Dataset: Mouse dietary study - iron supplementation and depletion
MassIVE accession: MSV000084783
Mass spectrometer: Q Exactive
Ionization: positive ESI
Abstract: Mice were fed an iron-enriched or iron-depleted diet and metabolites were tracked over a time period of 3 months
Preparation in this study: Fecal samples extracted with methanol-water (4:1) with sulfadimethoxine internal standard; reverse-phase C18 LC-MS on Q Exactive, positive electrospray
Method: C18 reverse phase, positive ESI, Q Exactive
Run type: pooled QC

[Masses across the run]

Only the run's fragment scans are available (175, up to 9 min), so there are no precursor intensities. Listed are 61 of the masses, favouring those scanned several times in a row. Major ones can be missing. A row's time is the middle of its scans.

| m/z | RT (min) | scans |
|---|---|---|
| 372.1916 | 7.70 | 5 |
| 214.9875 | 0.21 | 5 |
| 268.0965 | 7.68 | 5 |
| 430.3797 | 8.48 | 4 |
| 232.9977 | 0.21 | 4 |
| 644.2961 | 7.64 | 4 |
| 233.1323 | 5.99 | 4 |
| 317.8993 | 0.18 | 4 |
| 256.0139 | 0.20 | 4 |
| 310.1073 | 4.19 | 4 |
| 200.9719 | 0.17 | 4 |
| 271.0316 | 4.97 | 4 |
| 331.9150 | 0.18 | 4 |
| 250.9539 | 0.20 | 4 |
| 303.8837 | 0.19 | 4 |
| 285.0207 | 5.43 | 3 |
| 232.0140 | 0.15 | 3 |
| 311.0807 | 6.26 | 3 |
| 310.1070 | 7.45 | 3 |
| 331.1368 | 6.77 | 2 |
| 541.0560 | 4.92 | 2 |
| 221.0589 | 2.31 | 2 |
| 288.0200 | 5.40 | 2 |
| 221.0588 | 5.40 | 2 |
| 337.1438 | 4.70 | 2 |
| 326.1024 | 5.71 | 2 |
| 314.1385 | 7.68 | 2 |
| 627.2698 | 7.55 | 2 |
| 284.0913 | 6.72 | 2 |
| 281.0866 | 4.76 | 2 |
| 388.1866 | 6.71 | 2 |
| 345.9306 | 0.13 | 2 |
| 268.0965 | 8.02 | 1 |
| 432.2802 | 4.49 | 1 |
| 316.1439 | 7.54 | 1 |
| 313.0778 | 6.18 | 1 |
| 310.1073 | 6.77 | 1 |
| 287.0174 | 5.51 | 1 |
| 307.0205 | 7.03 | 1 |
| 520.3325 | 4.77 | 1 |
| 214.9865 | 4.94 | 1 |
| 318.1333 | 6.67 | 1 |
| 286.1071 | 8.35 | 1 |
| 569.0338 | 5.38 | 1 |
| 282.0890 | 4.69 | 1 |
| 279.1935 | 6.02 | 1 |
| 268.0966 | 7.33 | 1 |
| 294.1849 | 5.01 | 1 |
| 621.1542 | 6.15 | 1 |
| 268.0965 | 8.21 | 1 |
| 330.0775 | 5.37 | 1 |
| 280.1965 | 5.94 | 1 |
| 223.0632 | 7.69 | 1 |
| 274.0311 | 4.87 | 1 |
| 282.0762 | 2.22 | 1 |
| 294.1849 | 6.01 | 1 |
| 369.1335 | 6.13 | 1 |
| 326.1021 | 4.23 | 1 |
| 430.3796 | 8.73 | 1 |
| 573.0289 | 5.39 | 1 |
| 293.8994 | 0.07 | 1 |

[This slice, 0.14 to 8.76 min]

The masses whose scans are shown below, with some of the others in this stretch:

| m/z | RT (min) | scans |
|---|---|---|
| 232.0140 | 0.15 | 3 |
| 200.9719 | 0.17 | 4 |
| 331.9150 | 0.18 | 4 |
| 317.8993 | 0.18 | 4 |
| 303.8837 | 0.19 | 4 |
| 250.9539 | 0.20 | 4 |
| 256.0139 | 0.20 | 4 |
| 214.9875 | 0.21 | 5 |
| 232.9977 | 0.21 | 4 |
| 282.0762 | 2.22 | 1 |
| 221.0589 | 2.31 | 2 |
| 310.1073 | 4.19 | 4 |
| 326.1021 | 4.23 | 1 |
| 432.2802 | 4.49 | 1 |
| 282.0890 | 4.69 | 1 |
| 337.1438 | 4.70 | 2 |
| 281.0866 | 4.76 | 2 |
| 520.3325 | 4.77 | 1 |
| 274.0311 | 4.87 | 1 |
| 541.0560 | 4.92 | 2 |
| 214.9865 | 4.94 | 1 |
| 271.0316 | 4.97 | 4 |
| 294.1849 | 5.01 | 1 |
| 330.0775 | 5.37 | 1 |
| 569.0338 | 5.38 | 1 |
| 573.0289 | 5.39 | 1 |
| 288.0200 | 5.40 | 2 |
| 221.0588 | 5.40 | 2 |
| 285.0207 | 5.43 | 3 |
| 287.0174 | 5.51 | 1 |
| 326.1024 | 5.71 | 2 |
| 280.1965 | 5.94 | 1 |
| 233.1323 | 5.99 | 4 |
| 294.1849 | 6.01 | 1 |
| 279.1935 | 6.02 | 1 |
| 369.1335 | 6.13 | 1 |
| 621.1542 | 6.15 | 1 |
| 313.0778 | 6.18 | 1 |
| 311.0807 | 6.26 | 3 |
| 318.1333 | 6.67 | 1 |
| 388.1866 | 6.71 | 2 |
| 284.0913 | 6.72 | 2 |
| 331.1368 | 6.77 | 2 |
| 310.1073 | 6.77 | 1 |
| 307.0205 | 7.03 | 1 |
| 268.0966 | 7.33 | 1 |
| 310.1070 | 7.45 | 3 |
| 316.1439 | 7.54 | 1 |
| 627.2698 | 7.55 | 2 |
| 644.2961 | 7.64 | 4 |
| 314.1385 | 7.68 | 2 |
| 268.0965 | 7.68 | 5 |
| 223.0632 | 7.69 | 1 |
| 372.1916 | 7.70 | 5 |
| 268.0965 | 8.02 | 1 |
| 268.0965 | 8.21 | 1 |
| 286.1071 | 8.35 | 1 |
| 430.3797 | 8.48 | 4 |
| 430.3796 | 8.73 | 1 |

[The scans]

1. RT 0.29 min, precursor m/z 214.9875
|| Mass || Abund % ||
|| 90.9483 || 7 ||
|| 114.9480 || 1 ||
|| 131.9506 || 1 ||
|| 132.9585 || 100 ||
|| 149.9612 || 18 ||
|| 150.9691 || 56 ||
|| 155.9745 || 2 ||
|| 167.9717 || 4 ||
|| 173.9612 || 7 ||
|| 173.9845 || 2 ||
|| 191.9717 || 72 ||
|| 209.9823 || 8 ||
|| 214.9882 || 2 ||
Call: Likely inorganic or metal-containing ion. Confidence 0.80.

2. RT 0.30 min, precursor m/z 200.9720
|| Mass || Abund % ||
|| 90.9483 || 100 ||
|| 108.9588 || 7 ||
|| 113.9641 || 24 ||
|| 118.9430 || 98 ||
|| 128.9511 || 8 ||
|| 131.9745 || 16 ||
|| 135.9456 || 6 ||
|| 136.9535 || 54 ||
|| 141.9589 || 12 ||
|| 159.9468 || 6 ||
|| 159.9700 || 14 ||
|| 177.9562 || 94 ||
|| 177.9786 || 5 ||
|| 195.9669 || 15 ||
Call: Likely inorganic or metal-containing ion. Confidence 0.80.

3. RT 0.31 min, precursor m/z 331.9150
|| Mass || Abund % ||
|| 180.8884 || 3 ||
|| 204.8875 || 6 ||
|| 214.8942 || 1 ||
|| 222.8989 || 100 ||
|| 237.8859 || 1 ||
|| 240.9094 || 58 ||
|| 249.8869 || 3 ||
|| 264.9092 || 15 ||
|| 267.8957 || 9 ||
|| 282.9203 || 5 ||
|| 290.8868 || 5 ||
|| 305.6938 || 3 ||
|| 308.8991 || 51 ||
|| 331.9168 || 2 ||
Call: Likely inorganic or metal-containing ion. Confidence 0.80.

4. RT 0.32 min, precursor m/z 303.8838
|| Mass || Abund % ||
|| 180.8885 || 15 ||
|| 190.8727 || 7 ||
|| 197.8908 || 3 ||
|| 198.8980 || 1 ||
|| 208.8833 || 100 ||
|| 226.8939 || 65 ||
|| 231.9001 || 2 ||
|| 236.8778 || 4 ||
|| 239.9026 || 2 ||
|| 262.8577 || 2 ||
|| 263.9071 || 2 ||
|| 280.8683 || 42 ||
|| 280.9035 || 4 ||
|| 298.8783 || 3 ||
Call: Likely inorganic or metal-containing ion. Confidence 0.80.

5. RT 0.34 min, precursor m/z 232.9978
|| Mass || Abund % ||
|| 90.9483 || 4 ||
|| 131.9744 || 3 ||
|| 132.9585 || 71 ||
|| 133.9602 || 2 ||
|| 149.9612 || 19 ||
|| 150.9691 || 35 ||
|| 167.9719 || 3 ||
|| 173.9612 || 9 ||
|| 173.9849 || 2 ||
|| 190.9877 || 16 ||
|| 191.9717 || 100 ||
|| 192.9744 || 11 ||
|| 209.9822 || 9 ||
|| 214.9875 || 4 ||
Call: Likely inorganic or metal-containing ion. Confidence 0.80.

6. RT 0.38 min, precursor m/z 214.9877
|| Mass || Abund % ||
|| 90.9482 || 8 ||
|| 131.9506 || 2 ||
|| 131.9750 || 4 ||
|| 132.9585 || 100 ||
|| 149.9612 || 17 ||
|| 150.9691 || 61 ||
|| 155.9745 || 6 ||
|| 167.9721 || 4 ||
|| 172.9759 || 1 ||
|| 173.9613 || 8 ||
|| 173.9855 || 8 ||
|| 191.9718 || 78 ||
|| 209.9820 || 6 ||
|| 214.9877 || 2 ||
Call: Likely inorganic or metal-containing ion. Confidence 0.80.

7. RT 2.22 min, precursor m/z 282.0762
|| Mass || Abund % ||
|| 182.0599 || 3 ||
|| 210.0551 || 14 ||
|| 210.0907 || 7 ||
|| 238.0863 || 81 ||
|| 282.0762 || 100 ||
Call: C16H12NO4+; most likely C16H11NO4 as [M+H]+. No structure assigned. Confidence 0.81.
Assigned peaks:
210.0551 = C13H8NO2+ (C3H4O2 lost)
210.0907 = C14H12NO+ (C2O3 lost)
238.0863 = C15H12NO2+ (CO2 lost)
282.0762 = C16H12NO4+ precursor

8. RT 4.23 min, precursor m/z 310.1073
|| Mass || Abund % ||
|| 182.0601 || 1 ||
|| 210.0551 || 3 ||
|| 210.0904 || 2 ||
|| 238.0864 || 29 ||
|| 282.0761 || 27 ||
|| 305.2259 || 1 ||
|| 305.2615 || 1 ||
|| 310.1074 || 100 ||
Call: Best ion formula, uncertain: C18H16NO4+. Confidence 0.58.
Assigned peaks:
210.0551 = C13H8NO2+ (C5H8O2 lost)
238.0864 = C15H12NO2+ (C3H4O2 lost)
282.0761 = C16H12NO4+ (C2H4 lost)
310.1074 = C18H16NO4+ precursor

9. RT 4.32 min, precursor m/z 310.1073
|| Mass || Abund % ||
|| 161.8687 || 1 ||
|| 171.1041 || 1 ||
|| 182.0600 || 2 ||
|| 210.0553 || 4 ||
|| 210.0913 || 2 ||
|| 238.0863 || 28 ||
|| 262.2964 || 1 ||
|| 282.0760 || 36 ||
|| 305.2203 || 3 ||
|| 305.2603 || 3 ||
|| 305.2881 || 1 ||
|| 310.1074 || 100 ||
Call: Best ion formula, uncertain: C18H16NO4+. Confidence 0.58.
Assigned peaks:
182.0600 = C12H8NO+ (C6H8O3 lost)
210.0553 = C13H8NO2+ (C5H8O2 lost)
210.0913 = C14H12NO+ (C4H4O3 lost)
238.0863 = C15H12NO2+ (C3H4O2 lost)
282.0760 = C16H12NO4+ (C2H4 lost)
310.1074 = C18H16NO4+ precursor

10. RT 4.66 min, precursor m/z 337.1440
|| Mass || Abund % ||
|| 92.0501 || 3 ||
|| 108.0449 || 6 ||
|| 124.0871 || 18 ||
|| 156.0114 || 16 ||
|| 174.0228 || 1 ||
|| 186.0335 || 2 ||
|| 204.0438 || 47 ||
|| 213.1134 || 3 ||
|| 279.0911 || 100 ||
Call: Low-mass fragments fit 124.0871 C6H10N3+, 108.0449 C6H6NO+. Candidate ion formulas, none certain: C14H21N6O2S+, score 0.12.

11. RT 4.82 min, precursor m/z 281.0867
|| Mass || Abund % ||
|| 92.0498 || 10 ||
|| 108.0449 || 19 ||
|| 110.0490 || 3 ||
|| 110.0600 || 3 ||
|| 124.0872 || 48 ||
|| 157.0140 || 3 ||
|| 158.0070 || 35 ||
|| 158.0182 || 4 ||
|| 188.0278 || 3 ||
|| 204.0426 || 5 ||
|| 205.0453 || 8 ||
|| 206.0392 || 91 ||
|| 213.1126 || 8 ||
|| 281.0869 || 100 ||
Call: Low-mass fragments fit 124.0872 C6H10N3+, 108.0449 C6H6NO+, 92.0498 C6H6N+.

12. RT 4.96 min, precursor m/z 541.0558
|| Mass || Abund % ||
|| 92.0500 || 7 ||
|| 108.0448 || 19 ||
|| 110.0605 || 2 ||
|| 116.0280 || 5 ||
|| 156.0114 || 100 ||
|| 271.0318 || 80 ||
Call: The ion at 271.0318 would be the monomer if this is a proton-bound dimer. Low-mass fragments fit 108.0448 C6H6NO+, 92.0500 C6H6N+.

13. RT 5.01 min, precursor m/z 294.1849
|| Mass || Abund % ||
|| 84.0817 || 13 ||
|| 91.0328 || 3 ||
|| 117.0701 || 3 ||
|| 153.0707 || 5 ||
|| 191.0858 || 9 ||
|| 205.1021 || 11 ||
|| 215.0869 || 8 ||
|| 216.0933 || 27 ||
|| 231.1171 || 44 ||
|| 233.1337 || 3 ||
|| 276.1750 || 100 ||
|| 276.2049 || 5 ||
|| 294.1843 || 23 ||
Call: [M+H]+ of C20H23NO, probably E-10-Hydroxyamitriptyline, CN(C)CCC=C1c2ccccc2CC(O)c2ccccc21. Confidence 0.74. Likely class: Dibenzocycloheptenes.
Assigned peaks:
84.0817 = C5H10N+
153.0707 = C12H9+ (C8H15NO lost)
191.0858 = C15H11+ (C5H13NO lost)
205.1021 = C16H13+ (C4H11NO lost)
216.0933 = C17H12+•
231.1171 = C18H15+
276.1750 = C20H22N+ (H2O lost)
294.1843 = C20H24NO+ precursor
Chance of each structure for C20H23NO [M+H]+:
E-10-Hydroxyamitriptyline, CN(C)CCC=C1c2ccccc2CC(O)c2ccccc21: 0.74
CN(C)CCCC1(O)C=c2ccccc2=Cc2ccccc21: 0.04
CN(C)CCCC1(O)c2ccccc2C=Cc2ccccc21: 0.04
not listed: 0.18

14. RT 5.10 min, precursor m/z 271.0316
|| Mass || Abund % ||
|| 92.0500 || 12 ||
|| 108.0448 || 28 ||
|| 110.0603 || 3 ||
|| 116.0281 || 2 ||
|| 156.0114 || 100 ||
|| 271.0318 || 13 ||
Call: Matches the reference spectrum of sulfamethizole. Formula C9H10N4O2S2, ion [M+H]+, structure Cc1nnc(NS(=O)(=O)c2ccc(N)cc2)s1. Regioisomers cannot be ruled out by MS2. (Benzenoids > Benzene and substituted derivatives).
Assigned peaks:
92.0500 = C6H6N+ (C3H5N3O2S2 lost)
108.0448 = C6H6NO+ (C3H5N3OS2 lost)
110.0603 = C6H8NO+ (C3H3N3OS2 lost)
116.0281 = C3H6N3S+ (C6H5NO2S lost)
156.0114 = C6H6NO2S+ (C3H5N3S lost)
271.0318 = C9H11N4O2S2+ precursor

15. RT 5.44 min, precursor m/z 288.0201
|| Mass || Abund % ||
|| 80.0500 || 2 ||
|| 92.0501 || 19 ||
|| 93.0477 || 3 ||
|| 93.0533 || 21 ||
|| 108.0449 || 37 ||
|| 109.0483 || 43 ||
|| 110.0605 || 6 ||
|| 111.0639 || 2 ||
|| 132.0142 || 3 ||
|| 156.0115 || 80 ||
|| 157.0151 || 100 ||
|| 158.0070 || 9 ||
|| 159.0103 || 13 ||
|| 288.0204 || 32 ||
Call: Ion formula C10H11ClN3O3S+; adduct and structure open. Confidence 0.92.
Assigned peaks:
92.0501 = C6H6N+ (C4H5ClN2O3S lost)
108.0449 = C6H6NO+ (C4H5ClN2O2S lost)
110.0605 = C6H8NO+ (C4H3ClN2O2S lost)
156.0115 = C6H6NO2S+ (C4H5ClN2O lost)
159.0103 = C4H5N3O2S+•
288.0204 = C10H11ClN3O3S+ precursor

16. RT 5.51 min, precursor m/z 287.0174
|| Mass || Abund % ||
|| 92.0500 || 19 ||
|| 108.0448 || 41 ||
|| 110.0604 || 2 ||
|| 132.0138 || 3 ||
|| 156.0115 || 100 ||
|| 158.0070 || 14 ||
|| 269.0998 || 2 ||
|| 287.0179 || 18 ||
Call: Low-mass fragments fit 108.0448 C6H6NO+.

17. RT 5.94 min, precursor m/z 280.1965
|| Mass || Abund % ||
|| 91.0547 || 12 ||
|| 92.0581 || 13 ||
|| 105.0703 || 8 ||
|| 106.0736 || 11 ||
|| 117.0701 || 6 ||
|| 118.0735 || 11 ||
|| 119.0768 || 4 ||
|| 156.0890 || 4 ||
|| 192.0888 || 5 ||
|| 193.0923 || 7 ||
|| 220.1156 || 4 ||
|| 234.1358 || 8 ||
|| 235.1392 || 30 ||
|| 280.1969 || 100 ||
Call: Neutral losses: C2H7N to 235.1392.

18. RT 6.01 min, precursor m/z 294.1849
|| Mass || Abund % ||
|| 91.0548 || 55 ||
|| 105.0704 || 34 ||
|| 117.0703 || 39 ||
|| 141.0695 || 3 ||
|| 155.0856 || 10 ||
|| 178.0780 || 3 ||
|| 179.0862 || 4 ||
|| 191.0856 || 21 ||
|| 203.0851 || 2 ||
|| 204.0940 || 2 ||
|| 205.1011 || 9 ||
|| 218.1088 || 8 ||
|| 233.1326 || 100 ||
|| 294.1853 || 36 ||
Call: Ion formula C20H24NO+; adduct and structure open. Confidence 1.00. Likely class: Dibenzocycloheptenes.
Assigned peaks:
91.0548 = C7H7+
105.0704 = C8H9+ (C12H15NO lost)
117.0703 = C9H9+ (C11H15NO lost)
155.0856 = C12H11+ (C8H13NO lost)
191.0856 = C15H11+ (C5H13NO lost)
205.1011 = C16H13+ (C4H11NO lost)
233.1326 = C18H17+ (C2H7NO lost)
294.1853 = C20H24NO+ precursor

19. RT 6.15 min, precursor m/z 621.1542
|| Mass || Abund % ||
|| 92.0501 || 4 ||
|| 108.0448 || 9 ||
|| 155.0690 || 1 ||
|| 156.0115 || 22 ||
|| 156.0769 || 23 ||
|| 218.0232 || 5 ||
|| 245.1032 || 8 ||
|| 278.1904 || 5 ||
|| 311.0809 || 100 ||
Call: Ion formula C24H29N8O8S2+; adduct and structure open. Confidence 0.98. Likely class: Benzene and substituted derivatives.
Assigned peaks:
92.0501 = C6H6N+
108.0448 = C6H6NO+
156.0115 = C6H6NO2S+
156.0769 = C6H10N3O2+

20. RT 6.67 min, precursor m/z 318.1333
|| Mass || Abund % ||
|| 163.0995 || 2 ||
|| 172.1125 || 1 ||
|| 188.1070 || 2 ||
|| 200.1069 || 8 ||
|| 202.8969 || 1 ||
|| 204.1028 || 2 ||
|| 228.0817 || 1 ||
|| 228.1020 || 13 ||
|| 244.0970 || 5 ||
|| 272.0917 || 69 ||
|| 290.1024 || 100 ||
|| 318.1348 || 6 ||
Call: C17H20NO5+; most likely C17H19NO5 as [M+H]+. No structure assigned. Confidence 0.87.
Assigned peaks:
200.1069 = C13H14NO+ (C4H6O4 lost)
228.1020 = C14H14NO2+ (C3H6O3 lost)
244.0970 = C14H14NO3+ (C3H6O2 lost)
272.0917 = C15H14NO4+ (C2H6O lost)
290.1024 = C15H16NO5+ (C2H4 lost)
318.1348 = C17H20NO5+ precursor

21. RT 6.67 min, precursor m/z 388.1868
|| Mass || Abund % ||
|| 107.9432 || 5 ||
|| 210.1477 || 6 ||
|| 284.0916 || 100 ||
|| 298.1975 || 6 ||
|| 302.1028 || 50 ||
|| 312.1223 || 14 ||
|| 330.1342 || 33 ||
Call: Candidate ion formulas, none certain: C20H26N3O5+, score 0.76. Top candidate: [M+H]+ of C20H25N3O5. Assuming C20H26N3O5+: peaks explained: 330.1342 C18H20NO5+, 312.1223 C18H18NO4+, 302.1028 C16H16NO5+, 284.0916 C16H14NO4+.

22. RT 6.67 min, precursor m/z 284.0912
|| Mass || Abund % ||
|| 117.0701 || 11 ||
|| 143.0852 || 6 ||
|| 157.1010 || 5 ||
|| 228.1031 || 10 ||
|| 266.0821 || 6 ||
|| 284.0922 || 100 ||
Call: Best ion formula, uncertain: C16H14NO4+. Confidence 0.83.
Assigned peaks:
117.0701 = C9H9+ (C7H5NO4 lost)
143.0852 = C11H11+ (C5H3NO4 lost)
228.1031 = C14H14NO2+ (C2O2 lost)
266.0821 = C16H12NO3+ (H2O lost)
284.0922 = C16H14NO4+ precursor

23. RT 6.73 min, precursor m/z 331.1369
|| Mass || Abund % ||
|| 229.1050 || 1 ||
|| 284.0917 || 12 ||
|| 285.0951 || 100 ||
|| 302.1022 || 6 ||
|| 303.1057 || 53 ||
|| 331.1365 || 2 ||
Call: Neutral losses: C2H4 to 303.1057, C2H6O to 285.0951. Candidate ion formulas, none certain: C19H23O3S+, score 0.25; C13H24NaO8+, score 0.17.

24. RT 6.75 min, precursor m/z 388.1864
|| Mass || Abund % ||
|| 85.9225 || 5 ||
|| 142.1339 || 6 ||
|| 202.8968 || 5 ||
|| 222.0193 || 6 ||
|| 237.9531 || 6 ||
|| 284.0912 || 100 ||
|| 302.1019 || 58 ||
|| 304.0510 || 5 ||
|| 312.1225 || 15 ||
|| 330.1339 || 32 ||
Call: Candidate ion formulas, none certain: C20H26N3O5+, score 0.55. Top candidate: [M+H]+ of C20H25N3O5. Assuming C20H26N3O5+: peaks explained: 330.1339 C18H20NO5+, 312.1225 C18H18NO4+, 302.1019 C16H16NO5+, 284.0912 C16H14NO4+, 142.1339 C7H16N3+.

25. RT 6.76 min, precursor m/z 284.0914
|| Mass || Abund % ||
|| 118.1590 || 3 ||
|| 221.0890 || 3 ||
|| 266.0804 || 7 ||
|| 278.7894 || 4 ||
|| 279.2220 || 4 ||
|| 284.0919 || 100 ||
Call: Best ion formula, uncertain: C16H14NO4+. A better scan would help confirm this.

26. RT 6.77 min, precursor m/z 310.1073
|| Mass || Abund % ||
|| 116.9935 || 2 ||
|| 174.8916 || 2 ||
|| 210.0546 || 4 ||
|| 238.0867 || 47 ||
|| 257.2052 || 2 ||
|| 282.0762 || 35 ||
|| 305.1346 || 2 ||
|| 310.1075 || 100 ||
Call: Ion formula C18H16NO4+; adduct and structure open. Confidence 0.98.
Assigned peaks:
210.0546 = C13H8NO2+ (C5H8O2 lost)
238.0867 = C15H12NO2+ (C3H4O2 lost)
282.0762 = C16H12NO4+ (C2H4 lost)
310.1075 = C18H16NO4+ precursor

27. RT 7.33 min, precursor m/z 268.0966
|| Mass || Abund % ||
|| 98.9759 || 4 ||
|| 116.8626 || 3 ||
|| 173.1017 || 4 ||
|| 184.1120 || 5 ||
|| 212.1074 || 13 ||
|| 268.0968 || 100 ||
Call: Ion formula C16H14NO3+; adduct and structure open. Confidence 0.92.
Assigned peaks:
184.1120 = C13H14N+ (C3O3 lost)
212.1074 = C14H14NO+ (C2O2 lost)
268.0968 = C16H14NO3+ precursor

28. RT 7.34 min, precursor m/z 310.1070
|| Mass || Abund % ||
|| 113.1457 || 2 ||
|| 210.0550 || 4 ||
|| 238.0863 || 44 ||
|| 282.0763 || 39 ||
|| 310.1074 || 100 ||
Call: Ion formula C18H16NO4+; adduct and structure open. Confidence 0.98.
Assigned peaks:
210.0550 = C13H8NO2+ (C5H8O2 lost)
238.0863 = C15H12NO2+ (C3H4O2 lost)
282.0763 = C16H12NO4+ (C2H4 lost)
310.1074 = C18H16NO4+ precursor
Chance of each structure for C18H15NO4 [M+H]+:
ethyl 4-(1,3-dioxo-4H-isoquinolin-2-yl)benzoate, CCOC(=O)c1ccc(N2C(=O)Cc3ccccc3C2=O)cc1: 0.04
ethyl 2-(4-hydroxyphenyl)-4-oxoquinoline-1-carboxylate, CCOC(=O)n1c(-c2ccc(O)cc2)cc(=O)c2ccccc21: 0.03
ethyl N-(2-oxo-3-phenylchromen-7-yl)carbamate, CCOC(=O)Nc1ccc2cc(-c3ccccc3)c(=O)oc2c1: 0.03
not listed: 0.90

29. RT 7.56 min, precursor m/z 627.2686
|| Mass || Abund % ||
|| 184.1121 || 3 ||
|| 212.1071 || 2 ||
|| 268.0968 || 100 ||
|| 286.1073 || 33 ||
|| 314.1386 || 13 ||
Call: Ion formula C36H39N2O8+; adduct and structure open. Confidence 0.99. Likely class: Coumarins and derivatives.
Assigned peaks:
268.0968 = C16H14NO3+
286.1073 = C16H16NO4+
314.1386 = C18H20NO4+

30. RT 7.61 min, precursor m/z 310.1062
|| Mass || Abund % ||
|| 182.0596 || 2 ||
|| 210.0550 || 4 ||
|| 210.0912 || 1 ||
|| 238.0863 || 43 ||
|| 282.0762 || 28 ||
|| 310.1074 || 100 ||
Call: Best ion formula, uncertain: C18H16NO4+. Confidence 0.58.
Assigned peaks:
210.0550 = C13H8NO2+ (C5H8O2 lost)
238.0863 = C15H12NO2+ (C3H4O2 lost)
282.0762 = C16H12NO4+ (C2H4 lost)
310.1074 = C18H16NO4+ precursor

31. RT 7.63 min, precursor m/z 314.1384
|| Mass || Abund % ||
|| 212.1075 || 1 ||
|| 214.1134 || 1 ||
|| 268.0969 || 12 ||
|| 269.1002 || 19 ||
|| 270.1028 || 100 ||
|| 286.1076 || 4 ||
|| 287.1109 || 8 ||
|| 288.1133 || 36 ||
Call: Ion formula C18H20NO4+; adduct and structure open. Much of the strong signal is not assigned to this ion.

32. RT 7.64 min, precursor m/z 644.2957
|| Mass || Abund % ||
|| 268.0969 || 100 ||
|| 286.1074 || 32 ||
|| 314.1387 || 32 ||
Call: [2M+NH4]+ of C18H19NO4, probably Coumarin 314, CCOC(=O)c1cc2cc3c4c(c2oc1=O)CCCN4CCC3. This ion alone may not settle the call. Confidence 0.79.
Assigned peaks:
268.0969 = C16H14NO3+
286.1074 = C16H16NO4+
314.1387 = C18H20NO4+

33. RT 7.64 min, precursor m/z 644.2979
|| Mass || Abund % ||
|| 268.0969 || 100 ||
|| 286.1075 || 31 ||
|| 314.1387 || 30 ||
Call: [2M+NH4]+ of C18H19NO4, probably Coumarin 314, CCOC(=O)c1cc2cc3c4c(c2oc1=O)CCCN4CCC3. Confidence 0.81. Likely class: Coumarins and derivatives. This ion alone may not settle the call.
Assigned peaks:
268.0969 = C16H14NO3+
286.1075 = C16H16NO4+
314.1387 = C18H20NO4+

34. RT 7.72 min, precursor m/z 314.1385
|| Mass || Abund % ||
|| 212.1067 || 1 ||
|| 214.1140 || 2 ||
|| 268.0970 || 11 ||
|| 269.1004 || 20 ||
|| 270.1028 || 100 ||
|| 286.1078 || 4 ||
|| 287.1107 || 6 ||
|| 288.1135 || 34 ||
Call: Comes out with scan 32, and together they fit one molecule, C18H19NO4, as [2M+NH4]+ there and [M+H]+ here. The ion is then C18H20NO4+.

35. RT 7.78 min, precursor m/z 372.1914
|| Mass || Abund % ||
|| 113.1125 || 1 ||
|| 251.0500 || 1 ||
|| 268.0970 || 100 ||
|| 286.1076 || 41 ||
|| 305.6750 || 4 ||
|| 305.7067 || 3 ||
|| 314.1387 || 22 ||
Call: Candidate ion formulas, none certain: C20H26N3O4+, score 0.77. Top candidate: [M+H]+ of C20H25N3O4. Assuming C20H26N3O4+: assigned ions: 314.1387 C18H20NO4+, 286.1076 C16H16NO4+, 268.0970 C16H14NO3+.

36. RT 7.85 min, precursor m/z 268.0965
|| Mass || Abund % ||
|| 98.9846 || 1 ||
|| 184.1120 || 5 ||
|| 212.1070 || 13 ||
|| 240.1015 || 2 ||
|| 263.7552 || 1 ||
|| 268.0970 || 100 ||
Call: Ion formula C16H14NO3+; adduct and structure open. Confidence 1.00. Likely class: Coumarins and derivatives.
Assigned peaks:
184.1120 = C13H14N+ (C3O3 lost)
212.1070 = C14H14NO+ (C2O2 lost)
240.1015 = C15H14NO2+ (CO lost)
268.0970 = C16H14NO3+ precursor

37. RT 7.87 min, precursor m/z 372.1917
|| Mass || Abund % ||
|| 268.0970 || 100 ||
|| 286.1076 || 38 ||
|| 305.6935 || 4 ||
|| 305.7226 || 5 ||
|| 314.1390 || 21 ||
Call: Candidate ion formulas, none certain: C20H26N3O4+, score 0.71. Top candidate: [M+H]+ of C20H25N3O4. Assuming C20H26N3O4+: fragments: 314.1390 C18H20NO4+, 286.1076 C16H16NO4+, 268.0970 C16H14NO3+.

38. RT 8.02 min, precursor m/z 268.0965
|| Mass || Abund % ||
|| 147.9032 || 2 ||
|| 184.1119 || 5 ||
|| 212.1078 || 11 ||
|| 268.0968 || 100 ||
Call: Ion formula C16H14NO3+; adduct and structure open. Confidence 0.92.
Assigned peaks:
184.1119 = C13H14N+ (C3O3 lost)
212.1078 = C14H14NO+ (C2O2 lost)
268.0968 = C16H14NO3+ precursor

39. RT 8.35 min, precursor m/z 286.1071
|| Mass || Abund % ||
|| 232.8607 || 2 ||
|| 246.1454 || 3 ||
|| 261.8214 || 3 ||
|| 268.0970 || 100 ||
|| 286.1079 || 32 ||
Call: C16H16NO4+; most likely C16H15NO4 as [M+H]+. No structure assigned. Confidence 0.77.
Assigned peaks:
268.0970 = C16H14NO3+ (H2O lost)
286.1079 = C16H16NO4+ precursor
Chance of each structure for C16H15NO4 [M+H]+:
Coumarin 343, O=C(O)c1cc2cc3c4c(c2oc1=O)CCCN4CCC3: 0.40
not listed: 0.60

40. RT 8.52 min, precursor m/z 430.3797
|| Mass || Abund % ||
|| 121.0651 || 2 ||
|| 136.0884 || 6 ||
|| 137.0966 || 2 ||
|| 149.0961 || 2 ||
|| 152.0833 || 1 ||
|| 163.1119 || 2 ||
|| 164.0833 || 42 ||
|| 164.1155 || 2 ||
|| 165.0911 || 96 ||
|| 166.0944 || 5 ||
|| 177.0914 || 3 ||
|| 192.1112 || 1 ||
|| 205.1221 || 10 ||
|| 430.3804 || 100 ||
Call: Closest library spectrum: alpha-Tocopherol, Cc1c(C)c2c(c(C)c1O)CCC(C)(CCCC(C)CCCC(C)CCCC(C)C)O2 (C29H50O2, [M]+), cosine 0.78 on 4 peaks; too weak to name it.

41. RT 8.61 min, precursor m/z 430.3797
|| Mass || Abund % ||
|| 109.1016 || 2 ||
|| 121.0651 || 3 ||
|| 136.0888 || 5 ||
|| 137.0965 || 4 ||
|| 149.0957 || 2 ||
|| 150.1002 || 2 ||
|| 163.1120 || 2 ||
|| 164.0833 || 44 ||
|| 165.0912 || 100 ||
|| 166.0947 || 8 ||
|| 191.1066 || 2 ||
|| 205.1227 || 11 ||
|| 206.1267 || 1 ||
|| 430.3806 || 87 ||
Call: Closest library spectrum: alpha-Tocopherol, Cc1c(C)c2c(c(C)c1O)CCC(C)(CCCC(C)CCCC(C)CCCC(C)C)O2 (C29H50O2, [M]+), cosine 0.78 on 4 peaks; too weak to name it.

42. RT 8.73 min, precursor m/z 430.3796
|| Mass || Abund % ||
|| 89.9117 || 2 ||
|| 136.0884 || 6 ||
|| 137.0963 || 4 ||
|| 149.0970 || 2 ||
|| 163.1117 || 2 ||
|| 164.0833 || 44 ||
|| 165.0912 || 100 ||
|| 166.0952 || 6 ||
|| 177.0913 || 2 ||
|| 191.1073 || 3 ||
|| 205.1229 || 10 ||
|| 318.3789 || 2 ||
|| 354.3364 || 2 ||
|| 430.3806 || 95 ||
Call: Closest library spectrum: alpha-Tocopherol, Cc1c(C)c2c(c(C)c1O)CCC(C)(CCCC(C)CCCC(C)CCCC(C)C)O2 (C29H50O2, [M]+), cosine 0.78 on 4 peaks; too weak to name it.

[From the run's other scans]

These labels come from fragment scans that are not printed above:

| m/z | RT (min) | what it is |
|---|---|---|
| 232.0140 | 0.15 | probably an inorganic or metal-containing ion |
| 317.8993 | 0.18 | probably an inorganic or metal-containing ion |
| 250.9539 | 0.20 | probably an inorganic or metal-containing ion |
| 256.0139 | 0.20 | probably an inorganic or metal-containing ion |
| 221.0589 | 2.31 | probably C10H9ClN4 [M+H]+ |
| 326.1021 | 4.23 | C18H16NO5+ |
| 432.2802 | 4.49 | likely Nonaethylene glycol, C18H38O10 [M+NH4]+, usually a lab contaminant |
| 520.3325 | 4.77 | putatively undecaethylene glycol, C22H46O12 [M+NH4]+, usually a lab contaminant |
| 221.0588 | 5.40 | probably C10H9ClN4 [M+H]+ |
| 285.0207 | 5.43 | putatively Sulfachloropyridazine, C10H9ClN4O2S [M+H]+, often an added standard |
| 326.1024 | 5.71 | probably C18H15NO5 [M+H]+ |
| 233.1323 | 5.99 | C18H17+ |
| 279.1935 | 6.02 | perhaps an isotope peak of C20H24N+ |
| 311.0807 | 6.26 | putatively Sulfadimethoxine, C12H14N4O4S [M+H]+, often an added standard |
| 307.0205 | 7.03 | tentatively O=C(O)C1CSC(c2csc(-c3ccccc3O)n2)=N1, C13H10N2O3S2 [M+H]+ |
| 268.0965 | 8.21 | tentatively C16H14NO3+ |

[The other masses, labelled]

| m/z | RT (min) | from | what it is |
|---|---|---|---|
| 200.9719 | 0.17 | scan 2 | probably an inorganic or metal-containing ion |
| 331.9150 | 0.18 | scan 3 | probably an inorganic or metal-containing ion |
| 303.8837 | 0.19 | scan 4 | probably an inorganic or metal-containing ion |
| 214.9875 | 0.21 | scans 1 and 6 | probably an inorganic or metal-containing ion |
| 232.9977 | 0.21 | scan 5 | probably an inorganic or metal-containing ion |
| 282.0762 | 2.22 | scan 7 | probably C16H11NO4 [M+H]+ |
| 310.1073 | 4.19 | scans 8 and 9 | tentatively C18H16NO4+ |
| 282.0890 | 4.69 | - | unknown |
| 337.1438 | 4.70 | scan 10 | unknown |
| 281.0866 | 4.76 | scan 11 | unknown |
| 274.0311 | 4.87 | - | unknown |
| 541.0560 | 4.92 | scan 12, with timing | probably [2M+H]+ of the molecule that gives 271.0316 (putatively sulfamethizole), often an added standard |
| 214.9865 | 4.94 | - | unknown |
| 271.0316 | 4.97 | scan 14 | putatively sulfamethizole, C9H10N4O2S2 [M+H]+, often an added standard |
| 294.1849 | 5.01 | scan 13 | likely E-10-Hydroxyamitriptyline, C20H23NO [M+H]+ |
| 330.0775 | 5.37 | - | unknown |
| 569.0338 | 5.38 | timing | probably [2M+H]+ of the molecule that gives 285.0207 (putatively Sulfachloropyridazine), often an added standard |
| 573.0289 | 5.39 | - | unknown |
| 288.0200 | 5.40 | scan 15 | C10H11ClN3O3S+ |
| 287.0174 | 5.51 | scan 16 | unknown |
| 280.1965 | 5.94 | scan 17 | unknown |
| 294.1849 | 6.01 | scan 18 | C20H24NO+ |
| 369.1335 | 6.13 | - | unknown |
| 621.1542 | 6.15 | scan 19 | C24H29N8O8S2+ |
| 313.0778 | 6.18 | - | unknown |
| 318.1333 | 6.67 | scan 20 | probably C17H19NO5 [M+H]+ |
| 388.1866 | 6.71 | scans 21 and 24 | unknown |
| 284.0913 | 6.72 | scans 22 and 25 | tentatively C16H14NO4+ |
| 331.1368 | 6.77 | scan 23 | unknown |
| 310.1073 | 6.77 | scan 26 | C18H16NO4+ |
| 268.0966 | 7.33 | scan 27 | C16H14NO3+ |
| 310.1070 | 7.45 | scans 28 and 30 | C18H16NO4+ |
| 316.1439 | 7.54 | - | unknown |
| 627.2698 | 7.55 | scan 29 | C36H39N2O8+ |
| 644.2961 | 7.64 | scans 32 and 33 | likely Coumarin 314, C18H19NO4 [2M+NH4]+, usually a lab contaminant |
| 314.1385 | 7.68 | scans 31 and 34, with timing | probably [M+H]+ of the molecule that gives 644.2961 (likely Coumarin 314), usually a lab contaminant |
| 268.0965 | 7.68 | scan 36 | C16H14NO3+ |
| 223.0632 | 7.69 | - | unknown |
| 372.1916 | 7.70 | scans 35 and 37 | unknown |
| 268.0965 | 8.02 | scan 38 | C16H14NO3+ |
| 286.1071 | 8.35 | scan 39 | probably C16H15NO4 [M+H]+ |
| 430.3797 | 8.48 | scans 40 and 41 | unknown |
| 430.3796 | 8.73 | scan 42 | unknown |

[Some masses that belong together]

- At 4.97 min, 2 masses probably come from one molecule, putatively sulfamethizole (C9H10N4O2S2), often an added standard: 271.0316 [M+H]+ and 541.0560 [2M+H]+.
- At 5.43 min, 2 masses probably come from one molecule, putatively Sulfachloropyridazine (C10H9ClN4O2S), often an added standard: 285.0207 [M+H]+ and 569.0338 [2M+H]+.
- At 7.64 min, 2 masses probably come from one molecule, likely Coumarin 314 (C18H19NO4), usually a lab contaminant: 644.2961 [2M+NH4]+ and 314.1385 [M+H]+.